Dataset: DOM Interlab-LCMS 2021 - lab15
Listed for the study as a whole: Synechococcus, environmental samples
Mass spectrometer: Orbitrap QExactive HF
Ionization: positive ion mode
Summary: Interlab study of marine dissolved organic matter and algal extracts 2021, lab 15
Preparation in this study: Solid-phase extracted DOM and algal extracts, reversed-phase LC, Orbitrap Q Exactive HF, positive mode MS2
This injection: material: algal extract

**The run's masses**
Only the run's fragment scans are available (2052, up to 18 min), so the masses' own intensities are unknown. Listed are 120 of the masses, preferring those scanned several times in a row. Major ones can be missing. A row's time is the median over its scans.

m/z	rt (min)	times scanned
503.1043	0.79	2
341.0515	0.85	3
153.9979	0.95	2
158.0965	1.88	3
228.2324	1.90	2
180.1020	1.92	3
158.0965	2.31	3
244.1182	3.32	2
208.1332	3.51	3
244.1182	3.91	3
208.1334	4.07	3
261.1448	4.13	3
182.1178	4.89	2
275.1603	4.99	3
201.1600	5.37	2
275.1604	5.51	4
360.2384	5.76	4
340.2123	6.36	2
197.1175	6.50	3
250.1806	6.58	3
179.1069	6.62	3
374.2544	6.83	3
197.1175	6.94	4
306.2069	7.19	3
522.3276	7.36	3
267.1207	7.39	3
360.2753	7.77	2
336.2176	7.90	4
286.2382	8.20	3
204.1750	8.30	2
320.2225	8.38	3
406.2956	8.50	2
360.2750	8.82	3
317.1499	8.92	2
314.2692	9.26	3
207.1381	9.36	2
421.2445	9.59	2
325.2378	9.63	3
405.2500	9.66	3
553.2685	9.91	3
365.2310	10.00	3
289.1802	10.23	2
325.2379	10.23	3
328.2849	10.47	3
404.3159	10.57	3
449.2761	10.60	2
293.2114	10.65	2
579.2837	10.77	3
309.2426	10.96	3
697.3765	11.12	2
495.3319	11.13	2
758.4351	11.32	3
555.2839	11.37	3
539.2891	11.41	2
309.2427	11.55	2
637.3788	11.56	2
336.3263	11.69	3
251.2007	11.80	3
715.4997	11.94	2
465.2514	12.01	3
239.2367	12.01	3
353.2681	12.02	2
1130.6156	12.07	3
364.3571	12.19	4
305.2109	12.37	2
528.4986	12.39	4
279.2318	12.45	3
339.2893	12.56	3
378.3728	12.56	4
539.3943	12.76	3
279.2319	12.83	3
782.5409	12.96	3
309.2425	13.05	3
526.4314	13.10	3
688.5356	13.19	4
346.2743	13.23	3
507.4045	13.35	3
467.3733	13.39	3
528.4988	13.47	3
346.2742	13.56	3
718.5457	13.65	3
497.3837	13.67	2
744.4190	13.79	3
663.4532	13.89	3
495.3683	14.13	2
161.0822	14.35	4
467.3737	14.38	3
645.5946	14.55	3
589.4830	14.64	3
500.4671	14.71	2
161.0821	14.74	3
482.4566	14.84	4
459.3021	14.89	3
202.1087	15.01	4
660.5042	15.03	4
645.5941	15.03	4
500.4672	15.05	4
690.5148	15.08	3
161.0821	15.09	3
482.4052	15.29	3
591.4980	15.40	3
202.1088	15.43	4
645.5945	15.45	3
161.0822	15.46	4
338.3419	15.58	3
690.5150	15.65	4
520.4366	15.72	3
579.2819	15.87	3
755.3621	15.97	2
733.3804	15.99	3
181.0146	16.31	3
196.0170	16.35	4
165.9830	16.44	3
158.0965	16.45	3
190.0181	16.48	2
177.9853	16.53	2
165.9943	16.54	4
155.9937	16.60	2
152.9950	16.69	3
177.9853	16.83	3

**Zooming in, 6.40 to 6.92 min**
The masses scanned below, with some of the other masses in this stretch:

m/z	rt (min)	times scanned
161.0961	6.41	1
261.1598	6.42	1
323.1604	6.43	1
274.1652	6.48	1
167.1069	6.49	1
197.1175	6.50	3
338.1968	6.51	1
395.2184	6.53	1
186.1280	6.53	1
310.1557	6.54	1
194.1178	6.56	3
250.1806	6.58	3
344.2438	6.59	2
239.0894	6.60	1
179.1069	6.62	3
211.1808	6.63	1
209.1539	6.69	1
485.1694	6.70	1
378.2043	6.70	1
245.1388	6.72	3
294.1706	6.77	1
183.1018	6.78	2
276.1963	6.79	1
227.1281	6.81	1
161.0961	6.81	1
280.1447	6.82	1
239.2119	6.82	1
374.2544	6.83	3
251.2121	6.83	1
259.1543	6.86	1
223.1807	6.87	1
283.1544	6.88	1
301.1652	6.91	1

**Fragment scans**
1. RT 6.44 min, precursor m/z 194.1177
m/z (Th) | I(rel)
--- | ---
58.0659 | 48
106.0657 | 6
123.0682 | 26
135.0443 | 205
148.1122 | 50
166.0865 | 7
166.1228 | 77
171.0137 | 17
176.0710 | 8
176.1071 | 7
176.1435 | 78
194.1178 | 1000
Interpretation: Likely formula C11H15NO2 ([M+H]+, ion C11H16NO2+).
Annotated peaks:
  194.1178 precursor
  166.1228 C10H16NO+ (loss of CO)
  148.1122 C10H14N+ (loss of CH2O2)
  135.0443 C8H7O2+ (loss of C3H9N)
  123.0682 C7H9NO+•
  58.0659 C3H8N+
Chance of each structure for C11H15NO2 [M+H]+:
  2-phenyl-2-(propylamino)acetic acid, CCCNC(C(=O)O)c1ccccc1, p=0.33
  something else, p=0.67

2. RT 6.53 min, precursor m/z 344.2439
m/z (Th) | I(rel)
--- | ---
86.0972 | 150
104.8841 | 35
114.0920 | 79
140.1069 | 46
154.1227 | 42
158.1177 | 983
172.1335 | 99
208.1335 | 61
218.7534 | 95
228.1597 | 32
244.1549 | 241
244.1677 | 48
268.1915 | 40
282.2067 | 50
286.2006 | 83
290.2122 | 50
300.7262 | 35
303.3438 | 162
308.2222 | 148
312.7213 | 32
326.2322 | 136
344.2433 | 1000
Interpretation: Ion formula C18H34NO5+; adduct and structure open.
Annotated peaks:
  344.2433 precursor
  308.2222 C18H30NO3+ (loss of 2 H2O)
  290.2122 C18H28NO2+ (loss of 3 H2O)
  282.2067 C16H28NO3+ (loss of C2H6O2)
  268.1915 C15H26NO3+ (loss of C3H8O2)
  244.1549 C12H22NO4+
  172.1335 C9H18NO2+
  158.1177 C8H16NO2+
  154.1227 C9H16NO+
  140.1069 C8H14NO+
  114.0920 C6H12NO+
  86.0972 C5H12N+

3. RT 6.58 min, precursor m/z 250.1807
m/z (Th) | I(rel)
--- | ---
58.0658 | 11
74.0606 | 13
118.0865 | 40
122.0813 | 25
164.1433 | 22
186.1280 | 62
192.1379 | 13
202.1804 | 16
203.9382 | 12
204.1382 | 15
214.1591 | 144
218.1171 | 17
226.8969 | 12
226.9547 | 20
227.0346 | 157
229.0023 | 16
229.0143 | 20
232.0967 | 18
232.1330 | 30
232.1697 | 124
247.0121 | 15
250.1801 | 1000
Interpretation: Ion formula probably C15H24NO2+.
Annotated peaks:
  250.1801 precursor
  232.1697 C15H22NO+ (loss of H2O)
  214.1591 C15H20N+ (loss of 2 H2O)
  204.1382 C13H18NO+ (loss of C2H6O)
  186.1280 C13H16N+
  164.1433 C11H18N+ (loss of C4H6O2)
  118.0865 C5H12NO2+
  74.0606 C3H8NO+
  58.0658 C3H8N+

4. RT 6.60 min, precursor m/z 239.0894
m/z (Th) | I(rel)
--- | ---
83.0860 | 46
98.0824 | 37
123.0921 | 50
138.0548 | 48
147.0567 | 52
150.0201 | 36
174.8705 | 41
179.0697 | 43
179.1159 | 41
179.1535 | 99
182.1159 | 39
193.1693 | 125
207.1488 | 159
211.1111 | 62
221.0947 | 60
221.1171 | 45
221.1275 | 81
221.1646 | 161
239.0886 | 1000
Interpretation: Ion formula probably C10H16NaO5+. Another ion of the same compound would help confirm this.

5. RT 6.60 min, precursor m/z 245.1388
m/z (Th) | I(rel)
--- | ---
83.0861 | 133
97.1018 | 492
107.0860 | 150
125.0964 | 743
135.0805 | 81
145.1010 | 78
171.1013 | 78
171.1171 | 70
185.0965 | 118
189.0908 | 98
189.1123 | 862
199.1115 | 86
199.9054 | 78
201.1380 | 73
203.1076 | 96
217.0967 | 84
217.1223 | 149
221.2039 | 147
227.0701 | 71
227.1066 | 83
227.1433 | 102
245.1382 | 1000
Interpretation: Ion formula C12H21O5+; adduct and structure open.
Annotated peaks:
  245.1382 precursor
  189.1123 C9H17O4+ (loss of C3H4O)
  171.1013 C9H15O3+ (loss of C3H6O2)
  145.1010 C11H13+
  135.0805 C9H11O+
  125.0964 C8H13O+
  107.0860 C8H11+
  97.1018 C7H13+
  83.0861 C6H11+

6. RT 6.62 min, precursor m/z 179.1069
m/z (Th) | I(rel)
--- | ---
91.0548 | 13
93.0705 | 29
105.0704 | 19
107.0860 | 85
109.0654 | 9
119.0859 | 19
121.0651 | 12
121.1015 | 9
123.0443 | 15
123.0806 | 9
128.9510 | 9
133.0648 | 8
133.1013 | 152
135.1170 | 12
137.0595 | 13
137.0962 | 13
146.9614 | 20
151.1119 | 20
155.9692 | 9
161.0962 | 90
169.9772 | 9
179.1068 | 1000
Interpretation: Ion formula C11H15O2+; adduct and structure open.
Annotated peaks:
  179.1068 precursor
  161.0962 C11H13O+ (loss of H2O)
  151.1119 C10H15O+ (loss of CO)
  137.0962 C9H13O+ (loss of C2H2O)
  137.0595 C8H9O2+ (loss of C3H6)
  135.1170 C10H15+ (loss of CO2)
  133.1013 C10H13+ (loss of CH2O2)
  133.0648 C9H9O+ (loss of C2H6O)
  123.0806 C8H11O+ (loss of C3H4O)
  123.0443 C7H7O2+ (loss of C4H8)
  121.1015 C9H13+ (loss of C2H2O2)
  121.0651 C8H9O+ (loss of C3H6O)
  119.0859 C9H11+ (loss of C2H4O2)
  109.0654 C7H9O+ (loss of C4H6O)
  107.0860 C8H11+ (loss of C3H4O2)
  105.0704 C8H9+ (loss of C3H6O2)
  93.0705 C7H9+ (loss of C4H6O2)
  91.0548 C7H7+ (loss of C4H8O2)

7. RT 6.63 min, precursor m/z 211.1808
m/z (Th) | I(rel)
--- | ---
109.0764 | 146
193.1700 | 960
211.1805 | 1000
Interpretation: Likely formula C12H22N2O ([M+H]+, ion C12H23N2O+).
Annotated peaks:
  211.1805 precursor
  193.1700 C12H21N2+ (loss of H2O)
  109.0764 C6H9N2+

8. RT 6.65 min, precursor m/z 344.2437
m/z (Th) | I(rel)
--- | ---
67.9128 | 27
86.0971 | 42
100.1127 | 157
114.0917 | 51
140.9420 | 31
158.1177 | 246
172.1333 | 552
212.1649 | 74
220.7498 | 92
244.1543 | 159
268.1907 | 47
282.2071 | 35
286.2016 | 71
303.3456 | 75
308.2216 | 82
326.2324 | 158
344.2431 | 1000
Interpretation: Ion formula C18H34NO5+; adduct and structure open.
Annotated peaks:
  344.2431 precursor
  286.2016 C15H28NO4+ (loss of C3H6O)
  282.2071 C16H28NO3+ (loss of C2H6O2)
  268.1907 C15H26NO3+ (loss of C3H8O2)
  244.1543 C12H22NO4+
  212.1649 C12H22NO2+
  172.1333 C9H18NO2+
  158.1177 C8H16NO2+
  114.0917 C6H12NO+
  100.1127 C6H14N+
  86.0971 C5H12N+
Chance of each structure for C18H33NO5 [M+H]+:
  O=C(CCCCO)CCCCC=CCCC1NC(CO)C(O)C1O, p=0.10
  O=C(CCCCO)CCCCCC=CCC1NC(CO)C(O)C1O, p=0.05
  CC(=O)N(CCC1(C)COC(C)(C)O1)CCC1(C)COC(C)(C)O1, p=0.05
  something else, p=0.80

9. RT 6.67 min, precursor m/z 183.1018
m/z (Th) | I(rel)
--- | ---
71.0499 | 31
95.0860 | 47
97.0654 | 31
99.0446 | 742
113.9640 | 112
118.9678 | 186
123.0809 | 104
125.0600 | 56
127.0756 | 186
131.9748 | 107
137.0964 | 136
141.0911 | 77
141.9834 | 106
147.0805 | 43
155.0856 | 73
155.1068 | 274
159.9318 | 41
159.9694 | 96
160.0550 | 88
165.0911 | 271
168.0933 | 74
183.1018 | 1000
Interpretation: Ion formula C10H15O3+; adduct and structure open.
Annotated peaks:
  183.1018 precursor
  165.0911 C10H13O2+ (loss of H2O)
  155.1068 C9H15O2+ (loss of CO)
  147.0805 C10H11O+ (loss of 2 H2O)
  141.0911 C8H13O2+ (loss of C2H2O)
  137.0964 C9H13O+ (loss of CH2O2)
  127.0756 C7H11O2+ (loss of C3H4O)
  125.0600 C7H9O2+ (loss of C3H6O)
  123.0809 C8H11O+ (loss of C2H4O2)
  99.0446 C5H7O2+ (loss of C5H8O)
  97.0654 C6H9O+ (loss of C4H6O2)
  95.0860 C7H11+ (loss of C3H4O3)
  71.0499 C4H7O+

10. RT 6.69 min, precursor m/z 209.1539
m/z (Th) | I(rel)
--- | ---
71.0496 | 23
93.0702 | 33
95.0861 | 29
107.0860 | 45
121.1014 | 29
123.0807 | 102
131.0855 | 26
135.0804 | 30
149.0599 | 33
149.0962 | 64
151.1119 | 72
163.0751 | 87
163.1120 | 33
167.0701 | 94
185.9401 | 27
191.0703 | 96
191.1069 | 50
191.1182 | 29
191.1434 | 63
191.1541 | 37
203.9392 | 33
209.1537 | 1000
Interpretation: Ion formula C13H21O2+; adduct and structure open.
Annotated peaks:
  209.1537 precursor
  191.1434 C13H19O+ (loss of H2O)
  163.1120 C11H15O+ (loss of C2H6O)
  151.1119 C10H15O+ (loss of C3H6O)
  149.0962 C10H13O+ (loss of C3H8O)
  135.0804 C9H11O+ (loss of C4H10O)
  131.0855 C10H11+
  123.0807 C8H11O+ (loss of C5H10O)
  121.1014 C9H13+ (loss of C4H8O2)
  107.0860 C8H11+
  95.0861 C7H11+
  93.0702 C7H9+
  71.0496 C4H7O+
Chance of each structure for C13H20O2 [M+H]+:
  2,5,5,8a-tetramethyl-2,3,4,4a-tetrahydrochromen-6-one, CC1CCC2C(C)(C=CC(=O)C2(C)C)O1, p=0.14
  CC1CC=C2C(C)(C)CC(=O)CC2(C)O1, p=0.08
  CC(C)C12CCC(=O)C=C1CCCC2O, p=0.05
  something else, p=0.73

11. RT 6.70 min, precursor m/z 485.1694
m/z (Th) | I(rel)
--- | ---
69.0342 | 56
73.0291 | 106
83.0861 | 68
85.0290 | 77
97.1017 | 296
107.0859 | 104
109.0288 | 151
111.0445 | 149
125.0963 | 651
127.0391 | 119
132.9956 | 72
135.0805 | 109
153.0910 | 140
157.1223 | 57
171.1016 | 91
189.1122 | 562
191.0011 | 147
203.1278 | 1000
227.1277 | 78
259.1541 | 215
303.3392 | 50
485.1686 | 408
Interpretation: Low-mass fragments fit 135.0805 C9H11O+, 127.0391 C6H7O3+, 125.0963 C8H13O+, 111.0445 C6H7O2+, 109.0288 C6H5O2+, 107.0859 C8H11+, 97.1017 C7H13+, 85.0290 C4H5O2+, 83.0861 C6H11+, 73.0291 C3H5O2+, 69.0342 C4H5O+. Ranked ion formulas (unconfirmed): C19H33O12S+ 0.11.

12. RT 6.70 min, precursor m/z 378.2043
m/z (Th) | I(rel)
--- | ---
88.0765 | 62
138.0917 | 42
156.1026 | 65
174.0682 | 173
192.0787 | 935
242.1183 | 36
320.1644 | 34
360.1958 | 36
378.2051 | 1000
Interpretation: Ranked ion formulas (unconfirmed): C17H33NO6P+ 0.68. If right, neutral C17H32NO6P, [M+H]+. Assuming C17H33NO6P+: fragment formulas: 192.0787 C7H15NO3P+, 156.1026 C8H14NO2+, 138.0917 C8H12NO+, 88.0765 C4H10NO+.

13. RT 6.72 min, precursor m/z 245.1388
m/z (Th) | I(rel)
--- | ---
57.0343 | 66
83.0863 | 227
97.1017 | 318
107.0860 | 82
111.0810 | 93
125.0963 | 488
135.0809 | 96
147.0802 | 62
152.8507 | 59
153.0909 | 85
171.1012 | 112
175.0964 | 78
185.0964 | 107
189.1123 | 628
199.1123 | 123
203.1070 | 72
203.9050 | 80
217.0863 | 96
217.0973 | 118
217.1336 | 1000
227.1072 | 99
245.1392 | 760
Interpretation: Losses from the precursor: C6H10O5 to 83.0863. Low-mass fragments fit 125.0963 C8H13O+, 111.0810 C7H11O+, 107.0860 C8H11+, 97.1017 C7H13+, 83.0863 C6H11+, 57.0343 C3H5O+.

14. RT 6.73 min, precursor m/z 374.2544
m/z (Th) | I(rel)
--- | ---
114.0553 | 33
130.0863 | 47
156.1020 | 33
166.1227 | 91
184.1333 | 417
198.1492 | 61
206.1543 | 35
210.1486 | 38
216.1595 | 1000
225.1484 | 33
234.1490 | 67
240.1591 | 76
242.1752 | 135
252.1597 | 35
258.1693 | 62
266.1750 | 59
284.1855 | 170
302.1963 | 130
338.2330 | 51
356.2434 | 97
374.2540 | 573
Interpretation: Likely formula C19H35NO6 ([M+H]+, ion C19H36NO6+).
Annotated peaks:
  374.2540 precursor
  356.2434 C19H34NO5+ (loss of H2O)
  338.2330 C19H32NO4+ (loss of 2 H2O)
  302.1963 C15H28NO5+ (loss of C4H8O)
  284.1855 C15H26NO4+ (loss of C4H10O2)
  242.1752 C13H24NO3+
  216.1595 C11H22NO3+
  198.1492 C11H20NO2+
  184.1333 C10H18NO2+
  166.1227 C10H16NO+
  130.0863 C6H12NO2+

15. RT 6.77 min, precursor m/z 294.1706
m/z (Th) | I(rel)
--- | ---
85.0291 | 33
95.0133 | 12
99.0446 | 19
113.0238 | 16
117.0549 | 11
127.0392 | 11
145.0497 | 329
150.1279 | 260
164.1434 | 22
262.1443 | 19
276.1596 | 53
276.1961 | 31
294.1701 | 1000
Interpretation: Ion formula probably C16H24NO4+.
Annotated peaks:
  294.1701 precursor
  276.1596 C16H22NO3+ (loss of H2O)
  262.1443 C15H20NO3+ (loss of CH4O)
  164.1434 C11H18N+
  150.1279 C10H16N+
  145.0497 C6H9O4+
  113.0238 C5H5O3+
  99.0446 C5H7O2+
  85.0291 C4H5O2+

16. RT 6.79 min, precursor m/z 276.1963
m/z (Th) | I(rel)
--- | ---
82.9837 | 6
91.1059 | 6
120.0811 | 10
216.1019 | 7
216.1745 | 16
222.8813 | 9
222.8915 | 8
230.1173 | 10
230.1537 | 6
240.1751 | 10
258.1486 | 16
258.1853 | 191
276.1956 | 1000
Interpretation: Likely formula C17H25NO2 ([M+H]+, ion C17H26NO2+).
Annotated peaks:
  276.1956 precursor
  258.1853 C17H24NO+ (loss of H2O)
  240.1751 C17H22N+ (loss of 2 H2O)
  216.1745 C15H22N+ (loss of C2H4O2)
  120.0811 C8H10N+
Chance of each structure for C17H25NO2 [M+H]+:
  Magellanine, CC1=CC(=O)C23CC4CN(C)CCC4C2C(O)CC3C1, p=0.06
  CC1CC2CC(=O)C3CCCN4CCC5(C1)CC23C45O, p=0.06
  something else, p=0.88

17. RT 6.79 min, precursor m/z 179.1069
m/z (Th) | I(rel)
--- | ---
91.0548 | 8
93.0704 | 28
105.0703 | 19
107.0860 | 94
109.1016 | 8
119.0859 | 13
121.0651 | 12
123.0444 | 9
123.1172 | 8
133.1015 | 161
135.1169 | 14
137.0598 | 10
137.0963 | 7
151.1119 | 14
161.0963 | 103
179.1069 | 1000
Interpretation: Ion formula C11H15O2+; adduct and structure open.
Annotated peaks:
  179.1069 precursor
  161.0963 C11H13O+ (loss of H2O)
  151.1119 C10H15O+ (loss of CO)
  137.0963 C9H13O+ (loss of C2H2O)
  137.0598 C8H9O2+ (loss of C3H6)
  135.1169 C10H15+ (loss of CO2)
  133.1015 C10H13+ (loss of CH2O2)
  123.1172 C9H15+ (loss of C2O2)
  123.0444 C7H7O2+ (loss of C4H8)
  121.0651 C8H9O+ (loss of C3H6O)
  119.0859 C9H11+ (loss of C2H4O2)
  109.1016 C8H13+ (loss of C3H2O2)
  107.0860 C8H11+ (loss of C3H4O2)
  105.0703 C8H9+ (loss of C3H6O2)
  93.0704 C7H9+ (loss of C4H6O2)
  91.0548 C7H7+ (loss of C4H8O2)

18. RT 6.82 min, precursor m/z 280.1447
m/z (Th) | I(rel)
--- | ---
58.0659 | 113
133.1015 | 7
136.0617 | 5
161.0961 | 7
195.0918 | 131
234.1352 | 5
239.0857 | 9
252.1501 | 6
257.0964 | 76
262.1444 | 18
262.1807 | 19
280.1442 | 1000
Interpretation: Tentatively CN1CCN2c3ncccc3Cc3ccccc3C2C1=O (C17H17N3O, [M+H]+).
Annotated peaks:
  280.1442 precursor
  252.1501 C16H18N3+ (loss of CO)
  195.0918 C13H11N2+ (loss of C4H7NO)
  161.0961 C11H13O+
  133.1015 C10H13+
  58.0659 C3H8N+
Chance of each structure for C17H17N3O [M+H]+:
  CN1CCN2c3ncccc3Cc3ccccc3C2C1=O, p=0.52
  something else, p=0.48

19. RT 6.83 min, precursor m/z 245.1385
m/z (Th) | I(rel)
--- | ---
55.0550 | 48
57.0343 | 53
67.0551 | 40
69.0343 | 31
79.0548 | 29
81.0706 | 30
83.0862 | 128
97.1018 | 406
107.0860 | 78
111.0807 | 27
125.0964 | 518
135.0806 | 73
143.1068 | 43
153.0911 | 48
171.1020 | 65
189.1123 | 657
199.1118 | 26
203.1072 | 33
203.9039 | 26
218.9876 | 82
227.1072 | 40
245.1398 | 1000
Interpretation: Level 3: related to the [M+H]+ ion of Diethyl 2-methyl-3-oxosuccinate, CCOC(=O)C(=O)C(C)C(=O)OCC, with +C3H6 (+42.0470 Da). Ion C12H21O5+, neutral C12H20O5. The link is tentative.
Annotated peaks:
  245.1398 precursor
  189.1123 C9H17O4+ (loss of C3H4O)
  171.1020 C9H15O3+ (loss of C3H6O2)
  153.0911 C9H13O2+ (loss of C3H8O3)
  135.0806 C9H11O+
  125.0964 C8H13O+
  111.0807 C7H11O+
  107.0860 C8H11+
  97.1018 C7H13+
  83.0862 C6H11+
  81.0706 C6H9+
  79.0548 C6H7+
  69.0343 C4H5O+
  67.0551 C5H7+
  57.0343 C3H5O+
  55.0550 C4H7+

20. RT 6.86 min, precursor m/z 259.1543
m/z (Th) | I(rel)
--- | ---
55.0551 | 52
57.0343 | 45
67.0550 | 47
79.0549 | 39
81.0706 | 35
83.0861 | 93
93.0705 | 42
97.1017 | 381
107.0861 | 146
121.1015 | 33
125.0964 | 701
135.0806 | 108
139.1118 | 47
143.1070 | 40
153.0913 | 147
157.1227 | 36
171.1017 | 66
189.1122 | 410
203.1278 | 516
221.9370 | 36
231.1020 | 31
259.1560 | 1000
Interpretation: Likely formula C13H22O5 ([M+H]+, ion C13H23O5+).
Annotated peaks:
  259.1560 precursor
  203.1278 C10H19O4+ (loss of C3H4O)
  189.1122 C9H17O4+ (loss of C4H6O)
  171.1017 C9H15O3+ (loss of C4H8O2)
  157.1227 C9H17O2+
  153.0913 C9H13O2+
  143.1070 C8H15O2+
  139.1118 C9H15O+
  135.0806 C9H11O+
  125.0964 C8H13O+
  121.1015 C9H13+
  107.0861 C8H11+
  97.1017 C7H13+
  93.0705 C7H9+
  83.0861 C6H11+
  81.0706 C6H9+
  79.0549 C6H7+
  67.0550 C5H7+
  57.0343 C3H5O+
  55.0551 C4H7+
Chance of each structure for C13H22O5 [M+H]+:
  COC(=O)CCCCCCCC(=O)OCC1CO1 (in silico), p=0.05
  9-[(3-methyloxiran-2-yl)methoxy]-9-oxononanoic acid, CC1OC1COC(=O)CCCCCCCC(=O)O, p=0.04
  10-(oxiran-2-ylmethoxy)-10-oxodecanoic acid, O=C(O)CCCCCCCCC(=O)OCC1CO1, p=0.03
  something else, p=0.88

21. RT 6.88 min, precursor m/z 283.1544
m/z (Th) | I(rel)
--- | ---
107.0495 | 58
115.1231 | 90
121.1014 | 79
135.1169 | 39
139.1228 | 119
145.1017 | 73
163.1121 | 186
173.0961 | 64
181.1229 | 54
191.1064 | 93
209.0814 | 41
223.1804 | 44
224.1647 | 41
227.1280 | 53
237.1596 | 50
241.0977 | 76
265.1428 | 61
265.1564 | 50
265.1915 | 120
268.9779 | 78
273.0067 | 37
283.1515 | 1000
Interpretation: Losses from the precursor: C6H10O5 to 121.1014. Low-mass fragments fit 163.1121 C11H15O+, 145.1017 C11H13+, 139.1228 C8H15N2+, 135.1169 C10H15+, 121.1014 C9H13+, 115.1231 C6H15N2+, 107.0495 C7H7O+.

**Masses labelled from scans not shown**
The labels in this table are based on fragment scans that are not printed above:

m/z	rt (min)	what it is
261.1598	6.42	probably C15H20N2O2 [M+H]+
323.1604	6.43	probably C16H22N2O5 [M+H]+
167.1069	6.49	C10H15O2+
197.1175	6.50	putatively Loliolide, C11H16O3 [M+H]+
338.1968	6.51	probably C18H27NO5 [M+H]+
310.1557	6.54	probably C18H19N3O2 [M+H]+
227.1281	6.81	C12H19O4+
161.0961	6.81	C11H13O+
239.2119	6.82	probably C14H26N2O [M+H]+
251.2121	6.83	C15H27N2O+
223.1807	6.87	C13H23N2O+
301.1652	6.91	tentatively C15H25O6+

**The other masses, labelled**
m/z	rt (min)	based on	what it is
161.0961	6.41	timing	probably [M+H-2H2O]+ of the molecule that gives 197.1175 (putatively Loliolide)
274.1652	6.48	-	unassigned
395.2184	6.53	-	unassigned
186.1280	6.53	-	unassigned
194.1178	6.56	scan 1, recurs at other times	probably C11H15NO2 [M+H]+ (perhaps background, or a peak's tail)
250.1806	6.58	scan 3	tentatively C15H24NO2+
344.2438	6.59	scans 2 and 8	C18H34NO5+
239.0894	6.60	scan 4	tentatively C10H16NaO5+
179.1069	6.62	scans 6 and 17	C11H15O2+
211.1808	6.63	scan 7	probably C12H22N2O [M+H]+
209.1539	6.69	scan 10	C13H21O2+
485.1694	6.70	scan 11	unassigned
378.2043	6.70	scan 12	unassigned
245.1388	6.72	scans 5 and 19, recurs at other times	probably C12H20O5 [M+H]+ (perhaps background, or a peak's tail)
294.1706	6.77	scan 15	tentatively C16H24NO4+
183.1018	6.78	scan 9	C10H15O3+
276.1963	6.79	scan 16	probably C17H25NO2 [M+H]+
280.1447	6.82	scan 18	tentatively CN1CCN2c3ncccc3Cc3ccccc3C2C1=O, C17H17N3O [M+H]+
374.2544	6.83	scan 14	probably C19H35NO6 [M+H]+
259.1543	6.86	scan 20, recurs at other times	probably C13H22O5 [M+H]+ (perhaps background, or a peak's tail)
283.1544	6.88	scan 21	unassigned

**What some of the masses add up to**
- At 6.50 min, 2 masses probably come from one molecule, putatively Loliolide (C11H16O3): 197.1175 [M+H]+ and 161.0961 [M+H-2H2O]+.